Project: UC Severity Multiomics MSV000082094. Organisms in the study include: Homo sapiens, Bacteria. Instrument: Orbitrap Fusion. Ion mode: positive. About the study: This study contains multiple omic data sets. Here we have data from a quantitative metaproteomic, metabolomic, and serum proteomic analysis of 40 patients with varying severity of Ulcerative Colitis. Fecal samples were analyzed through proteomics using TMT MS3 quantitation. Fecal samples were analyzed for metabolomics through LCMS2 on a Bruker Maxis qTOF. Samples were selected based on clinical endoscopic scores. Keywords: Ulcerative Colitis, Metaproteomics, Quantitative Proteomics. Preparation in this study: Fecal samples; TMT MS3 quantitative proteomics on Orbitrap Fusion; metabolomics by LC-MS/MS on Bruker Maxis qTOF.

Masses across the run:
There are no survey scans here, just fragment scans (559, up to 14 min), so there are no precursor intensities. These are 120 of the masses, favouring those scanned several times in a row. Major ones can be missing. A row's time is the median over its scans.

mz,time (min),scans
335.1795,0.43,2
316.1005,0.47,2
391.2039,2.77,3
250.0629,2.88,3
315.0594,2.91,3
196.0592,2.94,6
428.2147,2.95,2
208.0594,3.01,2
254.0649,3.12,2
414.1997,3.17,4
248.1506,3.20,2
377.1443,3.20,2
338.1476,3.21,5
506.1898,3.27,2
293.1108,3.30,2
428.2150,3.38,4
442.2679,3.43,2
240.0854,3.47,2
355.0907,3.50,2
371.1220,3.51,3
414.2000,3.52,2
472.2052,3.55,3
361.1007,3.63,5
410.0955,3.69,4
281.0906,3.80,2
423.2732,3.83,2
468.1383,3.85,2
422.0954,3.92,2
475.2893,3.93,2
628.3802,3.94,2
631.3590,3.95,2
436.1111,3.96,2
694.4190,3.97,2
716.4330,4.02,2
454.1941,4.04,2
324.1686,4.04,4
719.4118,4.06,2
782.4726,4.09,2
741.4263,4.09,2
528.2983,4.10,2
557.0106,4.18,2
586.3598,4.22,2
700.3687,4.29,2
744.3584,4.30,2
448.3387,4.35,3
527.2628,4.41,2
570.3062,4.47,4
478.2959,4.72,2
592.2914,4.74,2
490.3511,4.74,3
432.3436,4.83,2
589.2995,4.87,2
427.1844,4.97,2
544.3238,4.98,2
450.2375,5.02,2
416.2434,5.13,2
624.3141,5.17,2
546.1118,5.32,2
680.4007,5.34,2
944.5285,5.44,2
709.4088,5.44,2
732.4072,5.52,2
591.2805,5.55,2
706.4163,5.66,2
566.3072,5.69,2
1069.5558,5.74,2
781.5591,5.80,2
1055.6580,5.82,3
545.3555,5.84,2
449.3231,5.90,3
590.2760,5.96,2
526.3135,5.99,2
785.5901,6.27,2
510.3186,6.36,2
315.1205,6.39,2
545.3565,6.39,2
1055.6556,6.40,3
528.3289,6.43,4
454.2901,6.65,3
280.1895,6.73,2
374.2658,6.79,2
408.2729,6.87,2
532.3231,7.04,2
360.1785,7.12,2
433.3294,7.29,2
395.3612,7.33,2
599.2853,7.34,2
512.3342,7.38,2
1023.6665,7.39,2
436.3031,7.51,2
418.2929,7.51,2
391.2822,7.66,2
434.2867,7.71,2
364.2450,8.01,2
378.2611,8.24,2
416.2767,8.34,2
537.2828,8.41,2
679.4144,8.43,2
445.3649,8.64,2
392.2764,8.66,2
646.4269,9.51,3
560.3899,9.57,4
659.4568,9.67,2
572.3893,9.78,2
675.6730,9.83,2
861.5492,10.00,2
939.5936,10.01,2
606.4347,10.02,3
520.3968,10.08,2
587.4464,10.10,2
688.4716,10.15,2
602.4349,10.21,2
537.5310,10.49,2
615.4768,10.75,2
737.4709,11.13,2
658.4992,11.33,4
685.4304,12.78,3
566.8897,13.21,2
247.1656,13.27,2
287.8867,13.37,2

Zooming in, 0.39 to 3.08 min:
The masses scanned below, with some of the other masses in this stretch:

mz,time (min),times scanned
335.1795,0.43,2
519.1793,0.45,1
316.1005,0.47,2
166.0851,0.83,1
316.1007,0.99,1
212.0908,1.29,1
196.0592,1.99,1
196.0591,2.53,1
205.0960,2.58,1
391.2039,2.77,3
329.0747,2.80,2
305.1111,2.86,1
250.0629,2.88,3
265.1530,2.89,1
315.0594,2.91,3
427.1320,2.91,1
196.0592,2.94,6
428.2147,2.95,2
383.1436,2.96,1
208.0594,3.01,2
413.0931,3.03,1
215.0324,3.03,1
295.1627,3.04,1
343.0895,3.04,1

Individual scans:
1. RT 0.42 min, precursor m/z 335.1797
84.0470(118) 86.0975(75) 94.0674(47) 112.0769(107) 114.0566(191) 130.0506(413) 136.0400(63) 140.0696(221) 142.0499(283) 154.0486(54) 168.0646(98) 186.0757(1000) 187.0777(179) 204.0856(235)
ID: Small ions: 142.0499 C6H8NO3+, 130.0506 C5H8NO3+. No formula scored well. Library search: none.

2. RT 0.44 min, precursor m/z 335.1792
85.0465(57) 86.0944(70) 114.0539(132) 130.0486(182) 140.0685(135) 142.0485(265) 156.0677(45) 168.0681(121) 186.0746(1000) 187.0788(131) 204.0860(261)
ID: Ion formula probably C14H27N2O7+. Another ion of the same compound would help confirm this.

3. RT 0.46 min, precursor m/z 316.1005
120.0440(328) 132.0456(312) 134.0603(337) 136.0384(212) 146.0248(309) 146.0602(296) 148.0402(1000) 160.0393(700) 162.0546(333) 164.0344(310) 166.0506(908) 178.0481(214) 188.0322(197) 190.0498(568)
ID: Likely formula C13H17NO8 ([M+H]+, ion C13H18NO8+).
Structure candidates for C13H17NO8 [M+H]+, most likely first: 0.11 O=C(O)c1cccc(O)c1NCC(=O)C(O)C(O)C(O)CO (in silico); 0.04 O=C(O)c1cccc(O)c1NCC1(O)OC(CO)C(O)C1O (in silico); 0.85 not listed
Assigned peaks: 190.0498 = C10H8NO3+; 188.0322 = C7H8O6+•; 166.0506 = C8H8NO3+; 164.0344 = C8H6NO3+; 162.0546 = C9H8NO2+; 160.0393 = C9H6NO2+; 146.0602 = C9H8NO+; 136.0384 = C7H6NO2+; 134.0603 = C8H8NO+; 120.0440 = C7H6NO+

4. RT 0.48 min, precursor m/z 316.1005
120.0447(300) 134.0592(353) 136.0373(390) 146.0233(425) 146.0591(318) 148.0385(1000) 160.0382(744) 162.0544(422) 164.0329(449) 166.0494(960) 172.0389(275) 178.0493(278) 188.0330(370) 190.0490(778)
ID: Likely formula C13H17NO8 ([M+H]+, ion C13H18NO8+).
Structure candidates for C13H17NO8 [M+H]+, most likely first: 0.11 O=C(O)c1cccc(O)c1NCC(=O)C(O)C(O)C(O)CO (in silico); 0.04 O=C(O)c1cccc(O)c1NCC1(O)OC(CO)C(O)C1O (in silico); 0.85 not listed
Assigned peaks: 190.0490 = C10H8NO3+; 188.0330 = C10H6NO3+; 178.0493 = C9H8NO3+; 172.0389 = C10H6NO2+; 166.0494 = C8H8NO3+; 162.0544 = C9H8NO2+; 160.0382 = C9H6NO2+; 148.0385 = C8H6NO2+; 146.0591 = C9H8NO+; 134.0592 = C8H8NO+; 120.0447 = C7H6NO+

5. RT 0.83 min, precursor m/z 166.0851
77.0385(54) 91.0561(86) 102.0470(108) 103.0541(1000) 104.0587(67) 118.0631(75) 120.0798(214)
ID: Tentative: Phenylalanine (C9H11NO2, [M+H]+), NC(Cc1ccccc1)C(=O)O, or a close isomer.
Assigned peaks: 120.0798 = C8H10N+; 103.0541 = C8H7+; 102.0470 = C8H6+•; 77.0385 = C6H5+

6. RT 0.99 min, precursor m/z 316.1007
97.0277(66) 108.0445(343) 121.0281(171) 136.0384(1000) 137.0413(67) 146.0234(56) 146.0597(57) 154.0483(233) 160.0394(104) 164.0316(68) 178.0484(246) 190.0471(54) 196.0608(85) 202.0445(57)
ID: Likely formula C13H17NO8 ([M+H]+, ion C13H18NO8+).
Structure candidates for C13H17NO8 [M+H]+, most likely first: 0.18 O=C(O)c1cc(NC2OC(CO)C(O)C(O)C2O)ccc1O; 0.04 O=C(O)c1cccc(O)c1NC1OC(CO)C(O)C(O)C1O (in silico); 0.78 not listed
Assigned peaks: 196.0608 = C9H10NO4+; 160.0394 = C9H6NO2+; 146.0597 = C9H8NO+; 136.0384 = C7H6NO2+; 121.0281 = C7H5O2+; 108.0445 = C6H6NO+; 97.0277 = C5H5O2+

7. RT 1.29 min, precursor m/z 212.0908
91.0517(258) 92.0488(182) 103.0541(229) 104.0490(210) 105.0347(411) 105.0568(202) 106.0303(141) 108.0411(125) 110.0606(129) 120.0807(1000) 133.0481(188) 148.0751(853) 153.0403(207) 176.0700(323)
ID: Likely formula C10H13NO4 ([M+H]+, ion C10H14NO4+).
Assigned peaks: 176.0700 = C10H10NO2+; 148.0751 = C9H10NO+; 120.0807 = C8H10N+; 110.0606 = C6H8NO+; 105.0568 = C7H7N+•; 104.0490 = C7H6N+; 103.0541 = C8H7+; 92.0488 = C6H6N+

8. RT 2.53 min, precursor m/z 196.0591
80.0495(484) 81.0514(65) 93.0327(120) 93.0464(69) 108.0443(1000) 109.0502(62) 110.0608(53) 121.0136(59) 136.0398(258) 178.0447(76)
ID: Likely N-Acetyl Mesalazine, CC(=O)Nc1ccc(O)c(C(=O)O)c1 (C9H9NO4, [M+H]+).
Structure candidates for C9H9NO4 [M+H]+, most likely first: 0.82 N-Acetyl Mesalazine, CC(=O)Nc1ccc(O)c(C(=O)O)c1; 0.18 not listed
Assigned peaks: 136.0398 = C7H6NO2+; 110.0608 = C6H8NO+; 108.0443 = C6H6NO+; 93.0327 = C6H5O+; 80.0495 = C5H6N+

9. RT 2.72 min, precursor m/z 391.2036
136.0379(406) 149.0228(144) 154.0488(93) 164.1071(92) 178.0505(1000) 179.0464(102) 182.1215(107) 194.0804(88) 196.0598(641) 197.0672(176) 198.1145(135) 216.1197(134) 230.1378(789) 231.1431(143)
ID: Likely formula C17H30N2O8 ([M+H]+, ion C17H31N2O8+). This scan alone may not settle the call.
Structure candidates for C17H30N2O8 [M+H]+, most likely first: 0.13 CC(C)CC(NCC(=O)C(O)C(O)C(O)CO)C(=O)N1CCCC1C(=O)O (in silico); 0.87 not listed
Assigned peaks: 230.1378 = C11H20NO4+; 198.1145 = C13H14N2+•; 197.0672 = C9H11NO4+•; 196.0598 = C9H10NO4+; 194.0804 = C10H12NO3+; 178.0505 = C9H8NO3+; 164.1071 = C10H14NO+; 154.0488 = C7H8NO3+; 149.0228 = C8H5O3+

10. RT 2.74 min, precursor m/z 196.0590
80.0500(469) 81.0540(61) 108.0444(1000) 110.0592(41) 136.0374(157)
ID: Likely N-Acetyl Mesalazine, CC(=O)Nc1ccc(O)c(C(=O)O)c1 (C9H9NO4, [M+H]+).
Structure candidates for C9H9NO4 [M+H]+, most likely first: 0.79 N-Acetyl Mesalazine, CC(=O)Nc1ccc(O)c(C(=O)O)c1; 0.21 not listed
Assigned peaks: 110.0592 = C6H8NO+; 108.0444 = C6H6NO+; 80.0500 = C5H6N+

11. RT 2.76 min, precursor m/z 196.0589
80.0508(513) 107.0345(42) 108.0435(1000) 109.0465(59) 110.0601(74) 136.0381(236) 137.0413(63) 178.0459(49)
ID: Likely N-Acetyl Mesalazine, CC(=O)Nc1ccc(O)c(C(=O)O)c1 (C9H9NO4, [M+H]+). Likely class: Benzene and substituted derivatives. This scan alone may not settle the call.
Structure candidates for C9H9NO4 [M+H]+, most likely first: 0.82 N-Acetyl Mesalazine, CC(=O)Nc1ccc(O)c(C(=O)O)c1; 0.18 not listed
Assigned peaks: 110.0601 = C6H8NO+; 108.0435 = C6H6NO+; 107.0345 = C3H7O4+

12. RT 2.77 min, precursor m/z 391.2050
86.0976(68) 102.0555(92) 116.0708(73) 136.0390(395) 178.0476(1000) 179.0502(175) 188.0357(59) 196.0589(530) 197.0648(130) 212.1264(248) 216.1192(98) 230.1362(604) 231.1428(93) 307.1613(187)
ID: Ion formula probably C17H31N2O8+. This scan alone may not settle the call.

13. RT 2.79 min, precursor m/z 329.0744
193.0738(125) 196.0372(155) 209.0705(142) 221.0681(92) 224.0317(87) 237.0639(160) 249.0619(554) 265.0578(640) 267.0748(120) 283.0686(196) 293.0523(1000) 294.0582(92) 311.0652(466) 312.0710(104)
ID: Likely formula C16H12N2O6 ([M+H]+, ion C16H13N2O6+).
Structure candidates for C16H12N2O6 [M+H]+, most likely first: 0.11 Actinocin, Cc1c2oc3c(C)ccc(C(=O)O)c3nc-2c(C(=O)O)c(N)c1=O; 0.89 not listed
Assigned peaks: 311.0652 = C16H11N2O5+; 267.0748 = C15H11N2O3+; 265.0578 = C12H11NO6+•; 249.0619 = C12H11NO5+•; 209.0705 = C13H9N2O+; 196.0372 = C9H8O5+•

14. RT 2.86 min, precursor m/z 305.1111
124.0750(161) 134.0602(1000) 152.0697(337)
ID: Likely formula C15H16N2O5 ([M+H]+, ion C15H17N2O5+). Likely class: Pyridines and derivatives.
Assigned peaks: 152.0697 = C8H10NO2+; 134.0602 = C8H8NO+; 124.0750 = C7H10NO+

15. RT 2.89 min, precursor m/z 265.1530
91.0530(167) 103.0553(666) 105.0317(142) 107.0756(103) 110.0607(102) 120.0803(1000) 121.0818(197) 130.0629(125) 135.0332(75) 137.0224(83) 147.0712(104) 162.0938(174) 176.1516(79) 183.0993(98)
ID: Likely formula C14H20N2O3 ([M+H]+, ion C14H21N2O3+).

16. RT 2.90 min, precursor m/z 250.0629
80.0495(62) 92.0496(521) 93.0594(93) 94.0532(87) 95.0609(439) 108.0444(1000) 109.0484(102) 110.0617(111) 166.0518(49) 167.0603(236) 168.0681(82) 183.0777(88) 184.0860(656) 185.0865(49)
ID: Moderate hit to Sulfapyridine, Nc1ccc(S(=O)(=O)Nc2ccccn2)cc1; C11H11N3O2S as [M+H]+. The formula is firmer than the structure. Belongs to Benzene and substituted derivatives.
Assigned peaks: 184.0860 = C11H10N3+; 167.0603 = C11H7N2+; 108.0444 = C6H6NO+; 95.0609 = C5H7N2+; 92.0496 = C6H6N+; 80.0495 = C5H6N+

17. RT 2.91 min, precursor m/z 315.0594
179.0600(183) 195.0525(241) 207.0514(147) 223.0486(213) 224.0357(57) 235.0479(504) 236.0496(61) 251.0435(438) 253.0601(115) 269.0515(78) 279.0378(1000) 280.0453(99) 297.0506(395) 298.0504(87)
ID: Likely formula C15H10N2O6 ([M+H]+, ion C15H11N2O6+).
Assigned peaks: 297.0506 = C15H9N2O5+; 253.0601 = C14H9N2O3+; 235.0479 = C11H9NO5+•; 223.0486 = C13H7N2O2+; 179.0600 = C12H7N2+

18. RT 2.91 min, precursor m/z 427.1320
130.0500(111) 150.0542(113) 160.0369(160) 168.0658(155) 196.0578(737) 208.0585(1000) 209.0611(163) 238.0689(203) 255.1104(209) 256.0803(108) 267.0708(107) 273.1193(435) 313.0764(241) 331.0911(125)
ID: Small ions: 168.0658 C8H10NO3+, 130.0500 C5H8NO3+. No formula scored well. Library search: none.

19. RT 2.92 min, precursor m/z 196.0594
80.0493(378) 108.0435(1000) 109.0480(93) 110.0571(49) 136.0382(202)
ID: Likely N-Acetyl Mesalazine, CC(=O)Nc1ccc(O)c(C(=O)O)c1 (C9H9NO4, [M+H]+).
Structure candidates for C9H9NO4 [M+H]+, most likely first: 0.84 N-Acetyl Mesalazine, CC(=O)Nc1ccc(O)c(C(=O)O)c1; 0.16 not listed
Assigned peaks: 136.0382 = C7H6NO2+; 108.0435 = C6H6NO+; 80.0493 = C5H6N+

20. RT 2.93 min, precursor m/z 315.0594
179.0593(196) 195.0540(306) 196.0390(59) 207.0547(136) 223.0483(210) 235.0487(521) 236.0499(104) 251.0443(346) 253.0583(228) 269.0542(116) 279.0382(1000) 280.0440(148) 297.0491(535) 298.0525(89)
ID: Likely formula C15H10N2O6 ([M+H]+, ion C15H11N2O6+).
Assigned peaks: 297.0491 = C15H9N2O5+; 269.0542 = C14H9N2O4+; 207.0547 = C13H7N2O+; 195.0540 = C12H7N2O+; 179.0593 = C12H7N2+

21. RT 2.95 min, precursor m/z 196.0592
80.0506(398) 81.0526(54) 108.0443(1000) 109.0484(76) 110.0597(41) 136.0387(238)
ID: Likely N-Acetyl Mesalazine, CC(=O)Nc1ccc(O)c(C(=O)O)c1 (C9H9NO4, [M+H]+). Likely class: Benzene and substituted derivatives.
Structure candidates for C9H9NO4 [M+H]+, most likely first: 0.84 N-Acetyl Mesalazine, CC(=O)Nc1ccc(O)c(C(=O)O)c1; 0.16 not listed
Assigned peaks: 136.0387 = C7H6NO2+; 110.0597 = C6H8NO+; 108.0443 = C6H6NO+

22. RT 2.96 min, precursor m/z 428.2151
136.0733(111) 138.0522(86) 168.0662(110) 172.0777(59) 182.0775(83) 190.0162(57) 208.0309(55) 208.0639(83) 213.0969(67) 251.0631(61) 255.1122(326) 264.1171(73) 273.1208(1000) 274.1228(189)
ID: Ion formula probably C23H30N3O5+. This scan alone may not settle the call.

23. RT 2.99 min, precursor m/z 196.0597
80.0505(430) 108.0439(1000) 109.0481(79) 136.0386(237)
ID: Likely N-Acetyl Mesalazine, CC(=O)Nc1ccc(O)c(C(=O)O)c1 (C9H9NO4, [M+H]+). This scan alone may not settle the call.
Structure candidates for C9H9NO4 [M+H]+, most likely first: 0.82 N-Acetyl Mesalazine, CC(=O)Nc1ccc(O)c(C(=O)O)c1; 0.18 not listed
Assigned peaks: 136.0386 = C7H6NO2+; 108.0439 = C6H6NO+

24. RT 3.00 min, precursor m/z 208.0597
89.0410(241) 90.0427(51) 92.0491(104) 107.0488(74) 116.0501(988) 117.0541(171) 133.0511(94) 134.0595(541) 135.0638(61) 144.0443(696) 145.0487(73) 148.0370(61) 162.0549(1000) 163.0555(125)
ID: Likely formula C10H9NO4 ([M+H]+, ion C10H10NO4+). Likely class: Indoles and derivatives.
Structure candidates for C10H9NO4 [M+H]+, most likely first: 0.14 2-(7-hydroxy-2-oxo-1,3-dihydroindol-3-yl)acetic acid, O=C(O)CC1C(=O)Nc2c(O)cccc21; 0.05 2-(6-hydroxy-2-oxo-1,3-dihydroindol-3-yl)acetic acid, O=C(O)CC1C(=O)Nc2cc(O)ccc21; 0.03 2-(5-hydroxy-2-oxo-1,3-dihydroindol-3-yl)acetic acid, O=C(O)CC1C(=O)Nc2ccc(O)cc21 (in silico); 0.78 not listed
Assigned peaks: 162.0549 = C9H8NO2+; 144.0443 = C9H6NO+; 134.0595 = C8H8NO+; 116.0501 = C8H6N+; 107.0488 = C7H7O+; 92.0491 = C6H6N+

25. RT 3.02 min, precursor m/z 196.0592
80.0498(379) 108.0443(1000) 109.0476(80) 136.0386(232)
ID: Composition C9H10NO4+; not identified further. Likely class: Benzene and substituted derivatives.
Assigned peaks: 136.0386 = C7H6NO2+; 108.0443 = C6H6NO+; 80.0498 = C5H6N+

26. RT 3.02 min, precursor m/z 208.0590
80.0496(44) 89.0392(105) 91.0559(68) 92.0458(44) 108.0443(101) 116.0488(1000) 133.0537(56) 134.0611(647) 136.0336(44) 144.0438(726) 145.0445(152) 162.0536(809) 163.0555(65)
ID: Ion formula probably C10H10NO4+. The call may need more than this one scan.
Structure candidates for C10H9NO4 [M+H]+, most likely first: 0.10 2-(7-hydroxy-2-oxo-1,3-dihydroindol-3-yl)acetic acid, O=C(O)CC1C(=O)Nc2c(O)cccc21; 0.03 2-(6-hydroxy-2-oxo-1,3-dihydroindol-3-yl)acetic acid, O=C(O)CC1C(=O)Nc2cc(O)ccc21; 0.87 not listed
Assigned peaks: 144.0438 = C9H6NO+; 116.0488 = C8H6N+; 108.0443 = C6H6NO+; 89.0392 = C7H5+; 80.0496 = C5H6N+

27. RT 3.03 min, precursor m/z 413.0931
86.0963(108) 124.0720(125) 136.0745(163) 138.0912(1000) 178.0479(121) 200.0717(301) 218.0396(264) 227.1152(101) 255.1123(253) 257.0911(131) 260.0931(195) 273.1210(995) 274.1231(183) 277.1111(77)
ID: Likely N-Acetyl Mesalazine, CC(=O)Nc1ccc(O)c(C(=O)O)c1 (C9H9NO4, [2M+Na]+). Likely class: Benzene and substituted derivatives. Another ion of the same compound would help confirm this.
Assigned peaks: 257.0911 = C14H13N2O3+; 255.1123 = C15H15N2O2+; 178.0479 = C7H9NNaO3+; 138.0912 = C8H12NO+; 136.0745 = C8H10NO+; 86.0963 = C5H12N+

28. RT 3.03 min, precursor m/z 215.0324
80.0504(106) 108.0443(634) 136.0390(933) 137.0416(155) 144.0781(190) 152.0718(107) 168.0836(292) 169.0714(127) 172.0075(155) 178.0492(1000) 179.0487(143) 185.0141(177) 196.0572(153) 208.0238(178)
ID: Likely calcium adduct ion: CaC6H11N2O4+. This scan alone may not settle the call.

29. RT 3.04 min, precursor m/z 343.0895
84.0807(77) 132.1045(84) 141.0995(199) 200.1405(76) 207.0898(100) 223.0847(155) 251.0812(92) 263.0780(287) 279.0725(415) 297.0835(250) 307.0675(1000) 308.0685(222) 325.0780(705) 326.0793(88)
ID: Ion formula probably C17H15N2O6+. This scan alone may not settle the call.

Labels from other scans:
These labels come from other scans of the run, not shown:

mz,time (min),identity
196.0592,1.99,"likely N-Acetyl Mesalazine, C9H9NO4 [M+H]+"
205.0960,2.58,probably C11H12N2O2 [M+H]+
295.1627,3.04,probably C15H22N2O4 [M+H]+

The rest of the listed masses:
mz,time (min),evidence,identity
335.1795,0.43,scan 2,tentatively C14H27N2O7+
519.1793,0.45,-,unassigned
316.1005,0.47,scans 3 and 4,probably C13H17NO8 [M+H]+
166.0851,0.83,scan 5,"tentatively Phenylalanine or an isomer, C9H11NO2 [M+H]+"
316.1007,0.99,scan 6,probably C13H17NO8 [M+H]+
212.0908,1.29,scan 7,probably C10H13NO4 [M+H]+
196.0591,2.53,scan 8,"likely N-Acetyl Mesalazine, C9H9NO4 [M+H]+"
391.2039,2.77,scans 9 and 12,probably C17H30N2O8 [M+H]+
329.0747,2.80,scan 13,probably C16H12N2O6 [M+H]+
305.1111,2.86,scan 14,probably C15H16N2O5 [M+H]+
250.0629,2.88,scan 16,"tentatively Sulfapyridine or an isomer, C11H11N3O2S [M+H]+, often an added standard"
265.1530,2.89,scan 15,probably C14H20N2O3 [M+H]+
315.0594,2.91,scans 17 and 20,probably C15H10N2O6 [M+H]+
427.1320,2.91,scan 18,unassigned
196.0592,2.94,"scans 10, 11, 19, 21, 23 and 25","likely N-Acetyl Mesalazine, C9H9NO4 [M+H]+"
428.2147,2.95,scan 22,tentatively C23H30N3O5+
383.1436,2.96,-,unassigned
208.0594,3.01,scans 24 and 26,probably C10H9NO4 [M+H]+
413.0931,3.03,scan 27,"likely N-Acetyl Mesalazine, C9H9NO4 [2M+Na]+"
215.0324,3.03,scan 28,probably a calcium adduct ion
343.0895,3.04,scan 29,tentatively C17H15N2O6+